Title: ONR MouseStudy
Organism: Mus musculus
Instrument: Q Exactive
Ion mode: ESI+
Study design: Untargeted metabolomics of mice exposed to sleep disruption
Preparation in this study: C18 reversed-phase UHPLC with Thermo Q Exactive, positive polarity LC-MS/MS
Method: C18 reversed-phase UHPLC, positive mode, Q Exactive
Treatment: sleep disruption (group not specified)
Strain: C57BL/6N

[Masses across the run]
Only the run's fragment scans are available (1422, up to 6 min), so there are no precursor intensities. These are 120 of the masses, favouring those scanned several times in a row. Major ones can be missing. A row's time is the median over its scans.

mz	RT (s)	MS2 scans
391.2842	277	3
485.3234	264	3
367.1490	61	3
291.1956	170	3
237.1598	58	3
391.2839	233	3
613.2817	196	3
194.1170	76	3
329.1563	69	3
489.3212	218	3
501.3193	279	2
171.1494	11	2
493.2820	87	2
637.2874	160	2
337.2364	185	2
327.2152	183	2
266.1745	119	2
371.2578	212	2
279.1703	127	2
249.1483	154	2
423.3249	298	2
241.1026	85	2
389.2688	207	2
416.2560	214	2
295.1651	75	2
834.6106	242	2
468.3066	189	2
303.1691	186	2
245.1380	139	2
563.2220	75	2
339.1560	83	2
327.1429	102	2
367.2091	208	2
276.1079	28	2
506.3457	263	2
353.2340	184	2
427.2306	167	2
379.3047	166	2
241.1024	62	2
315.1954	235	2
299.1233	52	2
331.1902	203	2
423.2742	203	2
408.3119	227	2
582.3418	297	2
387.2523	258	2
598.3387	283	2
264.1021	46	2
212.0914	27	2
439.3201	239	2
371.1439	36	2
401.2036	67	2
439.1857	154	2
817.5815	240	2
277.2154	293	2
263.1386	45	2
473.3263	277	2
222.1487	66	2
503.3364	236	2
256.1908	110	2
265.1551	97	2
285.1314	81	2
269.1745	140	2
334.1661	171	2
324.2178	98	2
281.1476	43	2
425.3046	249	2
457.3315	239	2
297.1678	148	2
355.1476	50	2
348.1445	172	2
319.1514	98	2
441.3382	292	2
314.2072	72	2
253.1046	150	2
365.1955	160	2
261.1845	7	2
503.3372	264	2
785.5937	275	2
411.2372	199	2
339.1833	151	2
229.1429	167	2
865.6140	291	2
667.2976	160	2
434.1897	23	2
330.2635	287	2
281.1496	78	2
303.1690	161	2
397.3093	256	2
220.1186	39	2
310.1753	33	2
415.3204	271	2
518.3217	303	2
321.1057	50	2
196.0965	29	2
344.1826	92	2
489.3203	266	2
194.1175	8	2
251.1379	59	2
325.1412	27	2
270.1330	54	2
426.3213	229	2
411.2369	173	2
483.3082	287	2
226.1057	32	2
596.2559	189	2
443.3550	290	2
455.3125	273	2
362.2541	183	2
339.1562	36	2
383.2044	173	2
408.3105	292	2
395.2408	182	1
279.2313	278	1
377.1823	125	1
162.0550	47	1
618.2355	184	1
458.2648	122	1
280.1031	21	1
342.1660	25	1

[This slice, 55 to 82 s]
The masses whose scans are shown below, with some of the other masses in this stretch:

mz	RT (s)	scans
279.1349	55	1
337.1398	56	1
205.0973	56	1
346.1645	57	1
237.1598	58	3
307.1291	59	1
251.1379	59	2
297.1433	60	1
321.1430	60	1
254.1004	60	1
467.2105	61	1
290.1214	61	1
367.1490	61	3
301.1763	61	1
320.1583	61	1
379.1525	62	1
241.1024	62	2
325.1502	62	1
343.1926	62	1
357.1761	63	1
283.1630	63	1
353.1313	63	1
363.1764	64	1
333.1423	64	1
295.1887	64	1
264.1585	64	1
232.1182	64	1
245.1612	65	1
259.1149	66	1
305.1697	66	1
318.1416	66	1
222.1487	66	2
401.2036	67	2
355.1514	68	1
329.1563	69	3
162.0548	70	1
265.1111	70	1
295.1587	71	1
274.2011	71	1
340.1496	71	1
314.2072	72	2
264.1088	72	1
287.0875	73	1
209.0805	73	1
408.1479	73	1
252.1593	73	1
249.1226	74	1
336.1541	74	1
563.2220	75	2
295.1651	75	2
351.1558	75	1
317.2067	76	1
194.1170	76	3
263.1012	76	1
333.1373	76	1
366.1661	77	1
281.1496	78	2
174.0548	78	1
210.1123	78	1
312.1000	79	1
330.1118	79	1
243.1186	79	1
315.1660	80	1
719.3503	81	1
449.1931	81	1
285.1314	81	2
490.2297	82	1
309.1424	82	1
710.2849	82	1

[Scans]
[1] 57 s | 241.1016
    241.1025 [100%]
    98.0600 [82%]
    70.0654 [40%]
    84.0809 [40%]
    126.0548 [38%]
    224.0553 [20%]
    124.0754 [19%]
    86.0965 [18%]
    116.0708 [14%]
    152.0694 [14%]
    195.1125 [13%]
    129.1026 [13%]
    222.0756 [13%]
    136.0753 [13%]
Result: Low-mass fragments fit 129.1026 C6H13N2O+, 116.0708 C5H10NO2+, 86.0965 C5H12N+, 84.0809 C5H10N+, 70.0654 C4H8N+.

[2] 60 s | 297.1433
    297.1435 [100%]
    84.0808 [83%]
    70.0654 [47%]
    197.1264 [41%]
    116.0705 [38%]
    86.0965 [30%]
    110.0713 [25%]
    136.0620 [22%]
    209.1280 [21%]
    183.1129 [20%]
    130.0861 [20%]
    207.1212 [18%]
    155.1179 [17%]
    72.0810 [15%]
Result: Likely formula C14H20N2O5 ([M+H]+, ion C14H21N2O5+). Confidence 0.86. Class: Carboxylic acids and derivatives. A better scan would help confirm this.
Ranked candidates: 0.05 CC(=O)NC(CCCCn1cc(O)c(=O)cc1C)C(=O)O as [M+H]+ (in silico); 0.03 CC(=O)NC(CCCCn1ccc(=O)c(O)c1C)C(=O)O as [M+H]+ (in silico); 0.03 CC(=O)NC(CCCC[n+]1cc(O)cc(CO)c1)C(=O)O as [M]+; 0.89 other
Fragment ions: 70.0654 = C4H8N+; 72.0810 = C4H10N+; 84.0808 = C5H10N+; 86.0965 = C5H12N+; 116.0705 = C5H10NO2+; 130.0861 = C6H12NO2+; 155.1179 = C8H15N2O+; 183.1129 = C9H15N2O2+; 209.1280 = C11H17N2O2+ loss of C3H4O3; 297.1435 = C14H21N2O5+ precursor

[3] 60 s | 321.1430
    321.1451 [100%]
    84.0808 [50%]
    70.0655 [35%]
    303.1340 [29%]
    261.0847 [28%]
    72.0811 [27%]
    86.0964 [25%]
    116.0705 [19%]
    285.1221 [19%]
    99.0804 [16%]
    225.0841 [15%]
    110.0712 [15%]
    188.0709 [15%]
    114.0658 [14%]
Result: Ion formula probably C16H21N2O5+. This spectrum alone may not be enough to confirm it. Confidence 0.64.
Fragment ions: 70.0655 = C4H8N+; 72.0811 = C4H10N+; 84.0808 = C5H10N+; 86.0964 = C5H12N+; 99.0804 = C6H11O+; 116.0705 = C5H10NO2+; 188.0709 = C11H10NO2+; 285.1221 = C16H17N2O3+ loss of 2 H2O; 303.1340 = C16H19N2O4+ loss of H2O; 321.1451 = C16H21N2O5+ precursor

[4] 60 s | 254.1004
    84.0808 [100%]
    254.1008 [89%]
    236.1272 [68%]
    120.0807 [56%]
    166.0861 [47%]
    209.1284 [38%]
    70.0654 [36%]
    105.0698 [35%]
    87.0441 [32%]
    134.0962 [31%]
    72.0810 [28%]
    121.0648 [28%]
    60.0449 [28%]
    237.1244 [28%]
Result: Likely formula C12H15NO5 ([M+H]+, ion C12H16NO5+). A better scan would help confirm this. Confidence 0.75.
Ranked candidates for C12H15NO5 [M+H]+: 0.10 O=C(CCc1ccc(O)cc1)NC(CO)C(=O)O (in silico); 0.03 N-Lactoyl-tyrosine (N-Lac-Tyr), CC(O)C(=O)NC(Cc1ccc(O)cc1)C(=O)O; 0.03 O=C(CCc1ccccc1O)NC(CO)C(=O)O; 0.84 other
Fragment ions: 60.0449 = C2H6NO+; 70.0654 = C4H8N+; 72.0810 = C4H10N+; 84.0808 = C5H10N+; 87.0441 = C4H7O2+; 105.0698 = C8H9+; 120.0807 = C8H10N+; 121.0648 = C8H9O+; 134.0962 = C9H12N+; 166.0861 = C9H12NO2+ loss of C3H4O3; 254.1008 = C12H16NO5+ precursor

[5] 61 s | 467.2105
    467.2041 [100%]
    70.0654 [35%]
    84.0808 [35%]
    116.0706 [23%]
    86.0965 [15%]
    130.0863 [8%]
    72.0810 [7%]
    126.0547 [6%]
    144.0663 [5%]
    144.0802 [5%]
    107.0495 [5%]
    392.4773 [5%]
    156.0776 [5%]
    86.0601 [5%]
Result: Tentative formulas, best first: C25H31N4O3S+, score 0.12. Low-mass fragments fit 144.0802 C10H10N+, 144.0663 C6H10NO3+, 116.0706 C5H10NO2+, 107.0495 C7H7O+, 86.0965 C5H12N+, 86.0601 C4H8NO+, 84.0808 C5H10N+, 72.0810 C4H10N+, 70.0654 C4H8N+.

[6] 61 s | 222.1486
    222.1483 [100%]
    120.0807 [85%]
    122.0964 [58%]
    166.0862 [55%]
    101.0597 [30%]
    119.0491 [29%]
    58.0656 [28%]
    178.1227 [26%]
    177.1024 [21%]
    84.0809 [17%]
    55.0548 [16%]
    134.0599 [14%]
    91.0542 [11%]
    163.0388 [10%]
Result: The ion is C13H20NO2+. Confidence 0.98.
Fragment ions: 55.0548 = C4H7+; 58.0656 = C3H8N+; 84.0809 = C5H10N+; 91.0542 = C7H7+; 101.0597 = C5H9O2+; 119.0491 = C8H7O+; 120.0807 = C8H10N+; 122.0964 = C8H12N+; 134.0599 = C8H8NO+ loss of C5H12O; 166.0862 = C9H12NO2+ loss of C4H8; 178.1227 = C11H16NO+ loss of C2H4O; 222.1483 = C13H20NO2+ precursor

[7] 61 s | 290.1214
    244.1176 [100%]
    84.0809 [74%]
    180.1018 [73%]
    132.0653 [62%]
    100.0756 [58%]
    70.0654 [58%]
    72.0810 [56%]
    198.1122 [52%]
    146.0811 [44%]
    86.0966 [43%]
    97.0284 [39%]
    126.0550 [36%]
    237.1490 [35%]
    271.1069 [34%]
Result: Ion formula probably C12H20NO7+. A better scan would help confirm this. Confidence 0.63.
Fragment ions: 70.0654 = C4H8N+; 72.0810 = C4H10N+; 84.0809 = C5H10N+; 86.0966 = C5H12N+; 97.0284 = C5H5O2+; 100.0756 = C5H10NO+; 126.0550 = C6H8NO2+; 132.0653 = C5H10NO3+; 146.0811 = C6H12NO3+; 180.1018 = C10H14NO2+; 198.1122 = C10H16NO3+ loss of C2H4O4; 244.1176 = C11H18NO5+ loss of CH2O2

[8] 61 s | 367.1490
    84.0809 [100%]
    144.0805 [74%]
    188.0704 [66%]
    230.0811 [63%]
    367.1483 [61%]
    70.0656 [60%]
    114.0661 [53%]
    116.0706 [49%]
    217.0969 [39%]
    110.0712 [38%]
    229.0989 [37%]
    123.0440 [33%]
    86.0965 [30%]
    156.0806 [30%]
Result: Likely 1-beta-D-Glucopyranosyl-L-tryptophan, NC(Cc1cn(C2OC(CO)C(O)C(O)C2O)c2ccccc12)C(=O)O or a close isomer (C17H22N2O7, [M+H]+). Confidence 0.70.
Ranked candidates for C17H22N2O7 [M+H]+: 0.21 1-beta-D-Glucopyranosyl-L-tryptophan, NC(Cc1cn(C2OC(CO)C(O)C(O)C2O)c2ccccc12)C(=O)O; 0.07 Tryptophan 2-C-mannoside, NC(Cc1c(C2OC(CO)C(O)C(O)C2O)[nH]c2ccccc12)C(=O)O; 0.72 other
Fragment ions: 70.0656 = C4H8N+; 84.0809 = C5H10N+; 86.0965 = C5H12N+; 116.0706 = C5H10NO2+; 123.0440 = C7H7O2+; 144.0805 = C10H10N+; 156.0806 = C11H10N+; 188.0704 = C11H10NO2+; 217.0969 = C12H13N2O2+; 230.0811 = C13H12NO3+; 367.1483 = C17H23N2O7+ precursor

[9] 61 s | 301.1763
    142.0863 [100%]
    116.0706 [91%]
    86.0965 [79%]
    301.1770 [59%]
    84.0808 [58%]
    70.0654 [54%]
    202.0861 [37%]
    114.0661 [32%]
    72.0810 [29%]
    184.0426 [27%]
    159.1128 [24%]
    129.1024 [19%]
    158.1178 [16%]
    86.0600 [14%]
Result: Likely formula C14H24N2O5 ([M+H]+, ion C14H25N2O5+). Confidence 0.92. Class: Carboxylic acids and derivatives.
Fragment ions: 70.0654 = C4H8N+; 72.0810 = C4H10N+; 84.0808 = C5H10N+; 86.0600 = C4H8NO+; 86.0965 = C5H12N+; 116.0706 = C5H10NO2+; 129.1024 = C6H13N2O+; 142.0863 = C7H12NO2+; 158.1178 = C8H16NO2+; 159.1128 = C7H15N2O2+; 202.0861 = C12H12NO2+; 301.1770 = C14H25N2O5+ precursor

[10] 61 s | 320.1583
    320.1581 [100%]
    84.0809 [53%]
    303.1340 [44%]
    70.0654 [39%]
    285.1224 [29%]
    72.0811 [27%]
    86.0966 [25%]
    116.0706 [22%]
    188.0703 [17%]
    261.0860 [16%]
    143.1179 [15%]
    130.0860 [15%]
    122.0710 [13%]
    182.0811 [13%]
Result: Tentative formulas, best first: C16H22N3O4+, score 0.67. If C16H22N3O4+: assigned ions: 303.1340 C16H19N2O4+, 285.1224 C16H17N2O3+, 261.0860 C13H13N2O4+, 188.0703 C11H10NO2+, 182.0811 C9H12NO3+, 143.1179 C7H15N2O+, 130.0860 C6H12NO2+, 122.0710 C6H8N3+, 116.0706 C5H10NO2+, 86.0966 C5H12N+, 84.0809 C5H10N+, 72.0811 C4H10N+, 70.0654 C4H8N+. Mass differences fit H2O + NH3 to 285.1224, C3H9N to 261.0860.

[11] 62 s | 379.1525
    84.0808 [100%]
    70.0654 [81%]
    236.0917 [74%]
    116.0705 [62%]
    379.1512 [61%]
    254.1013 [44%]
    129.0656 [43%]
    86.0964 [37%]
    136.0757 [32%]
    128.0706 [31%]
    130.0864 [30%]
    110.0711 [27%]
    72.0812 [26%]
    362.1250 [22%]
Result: Ion formula probably C18H24ClN4O3+. Confidence 0.61.
Fragment ions: 70.0654 = C4H8N+; 72.0812 = C4H10N+; 84.0808 = C5H10N+; 86.0964 = C5H12N+; 110.0711 = C5H8N3+; 116.0705 = C5H10NO2+; 128.0706 = C6H10NO2+; 129.0656 = C5H9N2O2+; 130.0864 = C6H12NO2+; 136.0757 = C8H10NO+; 362.1250 = C18H21ClN3O3+ loss of NH3; 379.1512 = C18H24ClN4O3+ precursor

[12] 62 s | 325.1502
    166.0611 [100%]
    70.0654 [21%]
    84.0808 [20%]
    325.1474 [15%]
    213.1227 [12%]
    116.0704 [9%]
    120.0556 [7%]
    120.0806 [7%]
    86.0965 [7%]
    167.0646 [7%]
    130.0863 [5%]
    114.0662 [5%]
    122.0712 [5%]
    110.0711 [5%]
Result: Ion formula probably C14H21N4O5+. Confidence 0.66. Class: Carboxylic acids and derivatives.
Fragment ions: 70.0654 = C4H8N+; 84.0808 = C5H10N+; 86.0965 = C5H12N+; 110.0711 = C5H8N3+; 114.0662 = C4H8N3O+; 116.0704 = C5H10NO2+; 120.0556 = C6H6N3+; 120.0806 = C8H10N+; 122.0712 = C6H8N3+; 130.0863 = C6H12NO2+; 166.0611 = C7H8N3O2+; 213.1227 = C10H17N2O3+; 325.1474 = C14H21N4O5+ precursor

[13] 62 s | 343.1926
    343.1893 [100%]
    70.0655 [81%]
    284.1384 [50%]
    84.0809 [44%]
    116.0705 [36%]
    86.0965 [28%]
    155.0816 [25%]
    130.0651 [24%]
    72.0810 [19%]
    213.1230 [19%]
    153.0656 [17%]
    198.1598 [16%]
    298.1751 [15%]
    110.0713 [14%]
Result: Low-mass fragments fit 130.0651 C9H8N+, 116.0705 C5H10NO2+, 86.0965 C5H12N+, 84.0809 C5H10N+, 72.0810 C4H10N+, 70.0655 C4H8N+.

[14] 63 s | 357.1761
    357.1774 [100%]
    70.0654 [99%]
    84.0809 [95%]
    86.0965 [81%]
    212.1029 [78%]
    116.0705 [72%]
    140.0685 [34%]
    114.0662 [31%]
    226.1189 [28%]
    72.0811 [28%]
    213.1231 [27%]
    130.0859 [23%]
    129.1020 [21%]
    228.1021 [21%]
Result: Ion formula probably C15H25N4O6+. This ion alone may not settle the call. Confidence 0.61.
Fragment ions: 70.0654 = C4H8N+; 72.0811 = C4H10N+; 84.0809 = C5H10N+; 86.0965 = C5H12N+; 114.0662 = C4H8N3O+; 116.0705 = C5H10NO2+; 129.1020 = C6H13N2O+; 130.0859 = C6H12NO2+; 140.0685 = C5H8N4O+•; 212.1029 = C9H14N3O3+; 213.1231 = C10H17N2O3+; 226.1189 = C10H16N3O3+; 228.1021 = C14H14NO2+; 357.1774 = C15H25N4O6+ precursor

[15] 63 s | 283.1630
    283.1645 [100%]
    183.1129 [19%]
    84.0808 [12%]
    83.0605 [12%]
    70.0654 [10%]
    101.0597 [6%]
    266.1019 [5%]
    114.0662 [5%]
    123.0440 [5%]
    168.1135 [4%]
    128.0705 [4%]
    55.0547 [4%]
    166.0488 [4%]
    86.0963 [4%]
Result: Low-mass fragments fit 86.0963 C5H12N+, 84.0808 C5H10N+, 83.0605 C4H7N2+, 70.0654 C4H8N+, 55.0547 C4H7+.

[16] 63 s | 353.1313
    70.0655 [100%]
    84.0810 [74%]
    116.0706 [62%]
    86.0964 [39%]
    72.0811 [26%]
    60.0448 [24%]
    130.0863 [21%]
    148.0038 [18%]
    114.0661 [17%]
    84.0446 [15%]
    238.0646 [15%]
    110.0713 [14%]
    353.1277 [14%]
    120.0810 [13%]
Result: Tentative formulas, best first: C11H21N4O9+, score 0.09. Low-mass fragments fit 120.0810 C8H10N+, 116.0706 C5H10NO2+, 114.0661 C4H8N3O+, 86.0964 C5H12N+, 84.0810 C5H10N+, 84.0446 C4H6NO+, 72.0811 C4H10N+, 70.0655 C4H8N+, 60.0448 C2H6NO+.

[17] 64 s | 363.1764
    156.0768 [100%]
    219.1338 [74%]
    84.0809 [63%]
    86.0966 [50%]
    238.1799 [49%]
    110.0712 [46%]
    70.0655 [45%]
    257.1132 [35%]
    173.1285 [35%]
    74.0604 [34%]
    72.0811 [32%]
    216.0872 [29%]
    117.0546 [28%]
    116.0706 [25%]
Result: Ion formula probably C15H27N2O8+. This ion alone may not settle the call. Confidence 0.77.
Fragment ions: 70.0655 = C4H8N+; 72.0811 = C4H10N+; 74.0604 = C3H8NO+; 84.0809 = C5H10N+; 86.0966 = C5H12N+; 116.0706 = C5H10NO2+; 117.0546 = C5H9O3+; 173.1285 = C8H17N2O2+; 216.0872 = C9H14NO5+; 219.1338 = C9H19N2O4+; 238.1799 = C14H24NO2+; 257.1132 = C11H17N2O5+

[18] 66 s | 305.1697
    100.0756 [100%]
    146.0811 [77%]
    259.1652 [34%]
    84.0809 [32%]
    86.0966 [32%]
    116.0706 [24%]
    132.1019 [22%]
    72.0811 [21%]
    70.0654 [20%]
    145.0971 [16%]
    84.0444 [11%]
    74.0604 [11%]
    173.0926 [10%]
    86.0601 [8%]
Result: Likely formula C13H24N2O6 ([M+H]+, ion C13H25N2O6+). Confidence 0.97. Class: Carboxylic acids and derivatives.
Ranked candidates for C13H24N2O6 [M+H]+: 0.05 CCC(C)C(NC(=O)C(NC(C)C(=O)O)C(C)O)C(=O)O (in silico); 0.05 CCC(C)C(NC(=O)C(C)NC(C(=O)O)C(C)O)C(=O)O (in silico); 0.90 other
Fragment ions: 70.0654 = C4H8N+; 72.0811 = C4H10N+; 74.0604 = C3H8NO+; 84.0444 = C4H6NO+; 84.0809 = C5H10N+; 86.0601 = C4H8NO+; 86.0966 = C5H12N+; 100.0756 = C5H10NO+; 116.0706 = C5H10NO2+; 132.1019 = C6H14NO2+; 145.0971 = C6H13N2O2+; 146.0811 = C6H12NO3+; 173.0926 = C7H13N2O3+; 259.1652 = C12H23N2O4+ loss of CH2O2

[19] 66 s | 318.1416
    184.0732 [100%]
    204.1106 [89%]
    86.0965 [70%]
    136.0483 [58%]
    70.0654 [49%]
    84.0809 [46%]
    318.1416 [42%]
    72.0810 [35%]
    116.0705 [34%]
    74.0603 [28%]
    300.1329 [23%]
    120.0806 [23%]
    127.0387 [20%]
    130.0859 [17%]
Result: Tentative formulas, best first: C14H21N3NaO4+, score 0.24. Low-mass fragments fit 120.0806 C8H10N+, 116.0705 C5H10NO2+, 86.0965 C5H12N+, 84.0809 C5H10N+, 74.0603 C3H8NO+, 72.0810 C4H10N+, 70.0654 C4H8N+.

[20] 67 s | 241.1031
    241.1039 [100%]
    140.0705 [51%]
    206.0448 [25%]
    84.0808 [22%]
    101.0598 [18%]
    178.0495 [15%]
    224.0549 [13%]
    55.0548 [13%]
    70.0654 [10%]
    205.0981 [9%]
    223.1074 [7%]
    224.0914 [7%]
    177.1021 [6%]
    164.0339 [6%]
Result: Unassigned.

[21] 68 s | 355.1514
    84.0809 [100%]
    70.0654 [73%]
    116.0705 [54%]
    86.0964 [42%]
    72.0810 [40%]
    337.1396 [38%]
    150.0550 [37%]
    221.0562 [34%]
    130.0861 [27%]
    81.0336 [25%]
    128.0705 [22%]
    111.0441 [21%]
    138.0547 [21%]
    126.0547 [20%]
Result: Tentative formulas, best first: C16H23N2O7+, score 0.14. Low-mass fragments fit 116.0705 C5H10NO2+, 86.0964 C5H12N+, 84.0809 C5H10N+, 72.0810 C4H10N+, 70.0654 C4H8N+.

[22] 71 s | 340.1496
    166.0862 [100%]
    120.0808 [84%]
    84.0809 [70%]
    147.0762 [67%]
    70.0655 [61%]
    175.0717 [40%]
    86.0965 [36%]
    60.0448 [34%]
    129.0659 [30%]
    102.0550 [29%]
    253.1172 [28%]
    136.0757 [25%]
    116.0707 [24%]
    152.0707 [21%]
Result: Likely formula C15H21N3O6 ([M+H]+, ion C15H22N3O6+). Confidence 0.97.
Ranked candidates for C15H21N3O6 [M+H]+: 0.47 Ser-Ser-Phe, NC(CO)C(=O)NC(CO)C(=O)NC(Cc1ccccc1)C(=O)O; 0.53 other
Fragment ions: 60.0448 = C2H6NO+; 70.0655 = C4H8N+; 84.0809 = C5H10N+; 86.0965 = C5H12N+; 102.0550 = C4H8NO2+; 116.0707 = C5H10NO2+; 120.0808 = C8H10N+; 129.0659 = C5H9N2O2+; 136.0757 = C8H10NO+; 147.0762 = C5H11N2O3+; 152.0707 = C8H10NO2+; 166.0862 = C9H12NO2+; 175.0717 = C6H11N2O4+; 253.1172 = C12H17N2O4+ loss of C3H5NO2

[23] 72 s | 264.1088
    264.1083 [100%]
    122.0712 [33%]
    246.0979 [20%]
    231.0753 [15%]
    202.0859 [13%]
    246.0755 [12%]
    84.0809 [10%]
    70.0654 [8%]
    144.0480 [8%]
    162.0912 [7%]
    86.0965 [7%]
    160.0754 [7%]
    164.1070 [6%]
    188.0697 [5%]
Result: Ion formula probably C11H14N5O3+. Confidence 0.58.
Fragment ions: 70.0654 = C4H8N+; 84.0809 = C5H10N+; 122.0712 = C6H8N3+; 202.0859 = C10H10N4O+•; 231.0753 = C10H9N5O2+•; 246.0755 = C11H10N4O3+•; 246.0979 = C11H12N5O2+ loss of H2O; 264.1083 = C11H14N5O3+ precursor

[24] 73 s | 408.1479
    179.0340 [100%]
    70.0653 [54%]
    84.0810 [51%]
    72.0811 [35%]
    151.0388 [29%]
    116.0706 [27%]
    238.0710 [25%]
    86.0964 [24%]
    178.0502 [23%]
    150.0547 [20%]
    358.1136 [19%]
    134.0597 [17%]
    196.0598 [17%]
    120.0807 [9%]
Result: Likely formula C16H25NO11 ([M+H]+, ion C16H26NO11+). Confidence 0.90. Class: Organooxygen compounds.
Ranked candidates for C16H25NO11 [M+H]+: 0.06 COC1(C(=O)O)CC(O)C(NC(C)=O)C(C(OC(C)=O)C(O)COC(C)=O)O1 (in silico); 0.03 COC1(C(=O)O)CC(OC(C)=O)C(NC(C)=O)C(C(O)C(O)COC(C)=O)O1; 0.03 COC(COC(C)=O)C(OC(C)=O)C1OC(O)(C(=O)O)CC(O)C1NC(C)=O (in silico); 0.88 other
Fragment ions: 70.0653 = C4H8N+; 72.0811 = C4H10N+; 84.0810 = C5H10N+; 86.0964 = C5H12N+; 116.0706 = C5H10NO2+; 120.0807 = C8H10N+; 134.0597 = C8H8NO+; 150.0547 = C8H8NO2+; 151.0388 = C8H7O3+; 178.0502 = C9H8NO3+; 179.0340 = C9H7O4+; 196.0598 = C9H10NO4+; 358.1136 = C15H20NO9+

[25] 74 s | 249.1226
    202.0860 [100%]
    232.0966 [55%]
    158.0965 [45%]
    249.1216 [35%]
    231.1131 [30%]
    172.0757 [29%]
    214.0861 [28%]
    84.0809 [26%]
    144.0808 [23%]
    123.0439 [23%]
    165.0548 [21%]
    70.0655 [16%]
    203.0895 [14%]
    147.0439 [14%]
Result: The ion is C13H17N2O3+. Confidence 0.99.
Fragment ions: 70.0655 = C4H8N+; 84.0809 = C5H10N+; 123.0439 = C7H7O2+; 144.0808 = C10H10N+; 147.0439 = C9H7O2+; 158.0965 = C11H12N+ loss of C2H5NO3; 165.0548 = C9H9O3+ loss of C4H8N2; 172.0757 = C11H10NO+ loss of C2H7NO2; 202.0860 = C12H12NO2+ loss of CH5NO; 214.0861 = C13H12NO2+ loss of H2O + NH3; 231.1131 = C13H15N2O2+ loss of H2O; 232.0966 = C13H14NO3+ loss of NH3; 249.1216 = C13H17N2O3+ precursor

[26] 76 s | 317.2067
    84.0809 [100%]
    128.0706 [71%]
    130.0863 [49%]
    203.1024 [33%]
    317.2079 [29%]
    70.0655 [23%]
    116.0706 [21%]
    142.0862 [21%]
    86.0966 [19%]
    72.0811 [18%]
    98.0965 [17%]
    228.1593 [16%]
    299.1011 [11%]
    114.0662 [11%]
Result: Likely formula C15H28N2O5 ([M+H]+, ion C15H29N2O5+). Confidence 0.84.
Fragment ions: 70.0655 = C4H8N+; 72.0811 = C4H10N+; 84.0809 = C5H10N+; 86.0966 = C5H12N+; 98.0965 = C6H12N+; 116.0706 = C5H10NO2+; 128.0706 = C6H10NO2+; 130.0863 = C6H12NO2+; 142.0862 = C7H12NO2+; 203.1024 = C8H15N2O4+; 228.1593 = C12H22NO3+ loss of C3H7NO2; 317.2079 = C15H29N2O5+ precursor

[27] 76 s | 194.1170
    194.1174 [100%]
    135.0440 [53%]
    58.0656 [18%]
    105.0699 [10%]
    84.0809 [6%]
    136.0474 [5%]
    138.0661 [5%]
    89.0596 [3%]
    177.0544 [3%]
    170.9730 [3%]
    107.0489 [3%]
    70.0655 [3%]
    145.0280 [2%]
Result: Likely formula C11H15NO2 ([M+H]+, ion C11H16NO2+). Confidence 0.90.
Fragment ions: 58.0656 = C3H8N+; 70.0655 = C4H8N+; 84.0809 = C5H10N+; 105.0699 = C8H9+ loss of C3H7NO2; 107.0489 = C7H7O+ loss of C4H9NO; 135.0440 = C8H7O2+ loss of C3H9N; 194.1174 = C11H16NO2+ precursor

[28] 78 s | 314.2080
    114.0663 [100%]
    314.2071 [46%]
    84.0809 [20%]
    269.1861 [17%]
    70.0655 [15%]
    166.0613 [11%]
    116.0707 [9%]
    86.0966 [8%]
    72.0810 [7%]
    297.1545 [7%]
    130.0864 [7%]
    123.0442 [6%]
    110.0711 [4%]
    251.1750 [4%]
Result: Likely formula C15H27N3O4 ([M+H]+, ion C15H28N3O4+). Confidence 0.75.
Fragment ions: 70.0655 = C4H8N+; 72.0810 = C4H10N+; 84.0809 = C5H10N+; 86.0966 = C5H12N+; 110.0711 = C5H8N3+; 114.0663 = C4H8N3O+; 123.0442 = C7H7O2+; 130.0864 = C6H12NO2+; 166.0613 = C7H8N3O2+; 251.1750 = C14H23N2O2+ loss of CH5NO2; 269.1861 = C14H25N2O3+ loss of CH3NO; 314.2071 = C15H28N3O4+ precursor

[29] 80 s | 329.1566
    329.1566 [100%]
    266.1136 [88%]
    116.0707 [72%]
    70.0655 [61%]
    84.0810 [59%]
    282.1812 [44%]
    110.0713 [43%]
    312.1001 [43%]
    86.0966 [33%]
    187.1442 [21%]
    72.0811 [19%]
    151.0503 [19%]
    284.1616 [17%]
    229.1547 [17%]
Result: Ion formula probably C12H21N6O5+. This spectrum alone may not be enough to confirm it. Confidence 0.61.
Fragment ions: 70.0655 = C4H8N+; 72.0811 = C4H10N+; 84.0810 = C5H10N+; 86.0966 = C5H12N+; 110.0713 = C5H8N3+; 116.0707 = C5H10NO2+; 151.0503 = C7H7N2O2+; 187.1442 = C9H19N2O2+; 329.1566 = C12H21N6O5+ precursor

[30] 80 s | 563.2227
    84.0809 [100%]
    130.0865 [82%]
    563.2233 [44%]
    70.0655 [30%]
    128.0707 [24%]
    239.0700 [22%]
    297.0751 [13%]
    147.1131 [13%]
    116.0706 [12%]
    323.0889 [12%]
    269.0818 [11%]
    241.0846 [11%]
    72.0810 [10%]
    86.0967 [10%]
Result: Likely formula C27H34N2O11 ([M+H]+, ion C27H35N2O11+). Confidence 0.70.
Fragment ions: 70.0655 = C4H8N+; 72.0810 = C4H10N+; 84.0809 = C5H10N+; 86.0967 = C5H12N+; 116.0706 = C5H10NO2+; 128.0707 = C6H10NO2+; 130.0865 = C6H12NO2+; 147.1131 = C6H15N2O2+; 239.0700 = C15H11O3+; 241.0846 = C15H13O3+; 269.0818 = C16H13O4+; 297.0751 = C17H13O5+; 323.0889 = C14H15N2O7+; 563.2233 = C27H35N2O11+ precursor

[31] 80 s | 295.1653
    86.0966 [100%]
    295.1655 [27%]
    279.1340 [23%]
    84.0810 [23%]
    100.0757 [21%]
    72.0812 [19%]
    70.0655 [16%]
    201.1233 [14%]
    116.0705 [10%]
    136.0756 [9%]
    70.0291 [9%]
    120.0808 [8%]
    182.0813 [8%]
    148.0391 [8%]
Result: Likely H-Leu-Tyr-OH, CC(C)CC(N)C(=O)NC(Cc1ccc(O)cc1)C(=O)O or a close isomer (C15H22N2O4, [M+H]+). Confidence 0.79. Class: Carboxylic acids and derivatives.
Ranked candidates for C15H22N2O4 [M+H]+: 0.31 H-Leu-Tyr-OH, CC(C)CC(N)C(=O)NC(Cc1ccc(O)cc1)C(=O)O; 0.09 Ile-Tyr, CCC(C)C(N)C(=O)NC(Cc1ccc(O)cc1)C(=O)O; 0.60 other
Fragment ions: 70.0291 = C3H4NO+; 70.0655 = C4H8N+; 72.0812 = C4H10N+; 84.0810 = C5H10N+; 86.0966 = C5H12N+; 100.0757 = C5H10NO+; 116.0705 = C5H10NO2+; 120.0808 = C8H10N+; 136.0756 = C8H10NO+; 148.0391 = C8H6NO2+; 182.0813 = C9H12NO3+; 201.1233 = C9H17N2O3+ loss of C6H6O; 279.1340 = C14H19N2O4+ loss of CH4; 295.1655 = C15H23N2O4+ precursor

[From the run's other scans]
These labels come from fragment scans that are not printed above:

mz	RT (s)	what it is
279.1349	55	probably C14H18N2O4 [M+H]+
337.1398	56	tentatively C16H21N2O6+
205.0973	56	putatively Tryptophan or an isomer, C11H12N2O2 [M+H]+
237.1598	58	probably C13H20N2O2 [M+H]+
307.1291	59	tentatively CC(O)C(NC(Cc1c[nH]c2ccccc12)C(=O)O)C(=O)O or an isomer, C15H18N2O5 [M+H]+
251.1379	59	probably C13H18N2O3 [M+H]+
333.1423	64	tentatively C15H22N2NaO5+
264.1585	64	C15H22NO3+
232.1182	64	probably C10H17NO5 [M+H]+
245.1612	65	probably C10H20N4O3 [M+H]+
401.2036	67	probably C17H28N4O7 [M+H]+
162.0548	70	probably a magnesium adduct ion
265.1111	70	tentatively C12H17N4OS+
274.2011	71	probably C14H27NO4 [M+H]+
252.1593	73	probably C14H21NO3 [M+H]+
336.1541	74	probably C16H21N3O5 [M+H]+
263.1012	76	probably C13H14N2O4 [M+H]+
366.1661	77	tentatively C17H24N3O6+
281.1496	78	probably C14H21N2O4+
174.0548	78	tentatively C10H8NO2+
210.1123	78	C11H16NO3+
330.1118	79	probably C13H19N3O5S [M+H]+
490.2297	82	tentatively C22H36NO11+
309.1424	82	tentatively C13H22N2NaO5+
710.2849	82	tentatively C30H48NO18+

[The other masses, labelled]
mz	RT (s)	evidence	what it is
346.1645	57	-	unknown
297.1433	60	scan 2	probably C14H20N2O5 [M+H]+
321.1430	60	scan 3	tentatively C16H21N2O5+
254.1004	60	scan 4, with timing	probably C12H15NO5 [M+H]+, though it may just be [M+Na]+ of the molecule that gives 232.1182 (C10H17NO5)
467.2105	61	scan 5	unknown
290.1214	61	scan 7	tentatively C12H20NO7+
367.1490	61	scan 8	likely 1-beta-D-Glucopyranosyl-L-tryptophan or an isomer, C17H22N2O7 [M+H]+
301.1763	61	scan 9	probably C14H24N2O5 [M+H]+
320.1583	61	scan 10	unknown
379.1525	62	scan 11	tentatively C18H24ClN4O3+
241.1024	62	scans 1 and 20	unknown
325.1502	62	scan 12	tentatively C14H21N4O5+
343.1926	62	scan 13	unknown
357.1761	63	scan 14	tentatively C15H25N4O6+
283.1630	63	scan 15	unknown
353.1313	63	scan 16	unknown
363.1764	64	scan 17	tentatively C15H27N2O8+
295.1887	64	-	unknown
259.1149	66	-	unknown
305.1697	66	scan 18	probably C13H24N2O6 [M+H]+
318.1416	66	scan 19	unknown
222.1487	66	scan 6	C13H20NO2+
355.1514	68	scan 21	unknown
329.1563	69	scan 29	tentatively C12H21N6O5+
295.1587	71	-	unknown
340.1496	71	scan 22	probably C15H21N3O6 [M+H]+
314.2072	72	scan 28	probably C15H27N3O4 [M+H]+
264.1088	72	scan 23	tentatively C11H14N5O3+
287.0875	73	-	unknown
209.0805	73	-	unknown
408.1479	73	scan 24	probably C16H25NO11 [M+H]+
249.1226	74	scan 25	C13H17N2O3+
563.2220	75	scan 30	probably C27H34N2O11 [M+H]+
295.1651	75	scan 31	likely H-Leu-Tyr-OH or an isomer, C15H22N2O4 [M+H]+
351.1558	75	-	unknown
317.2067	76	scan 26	probably C15H28N2O5 [M+H]+
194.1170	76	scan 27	probably C11H15NO2 [M+H]+
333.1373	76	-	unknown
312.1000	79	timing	probably [M+H-H2O]+ of the molecule that gives 330.1118 (C13H19N3O5S)
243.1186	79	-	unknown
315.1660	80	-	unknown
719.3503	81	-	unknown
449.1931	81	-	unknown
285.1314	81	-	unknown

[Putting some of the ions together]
- At 79 s, 2 masses probably come from one molecule, C13H19N3O5S: 330.1118 [M+H]+ and 312.1000 [M+H-H2O]+.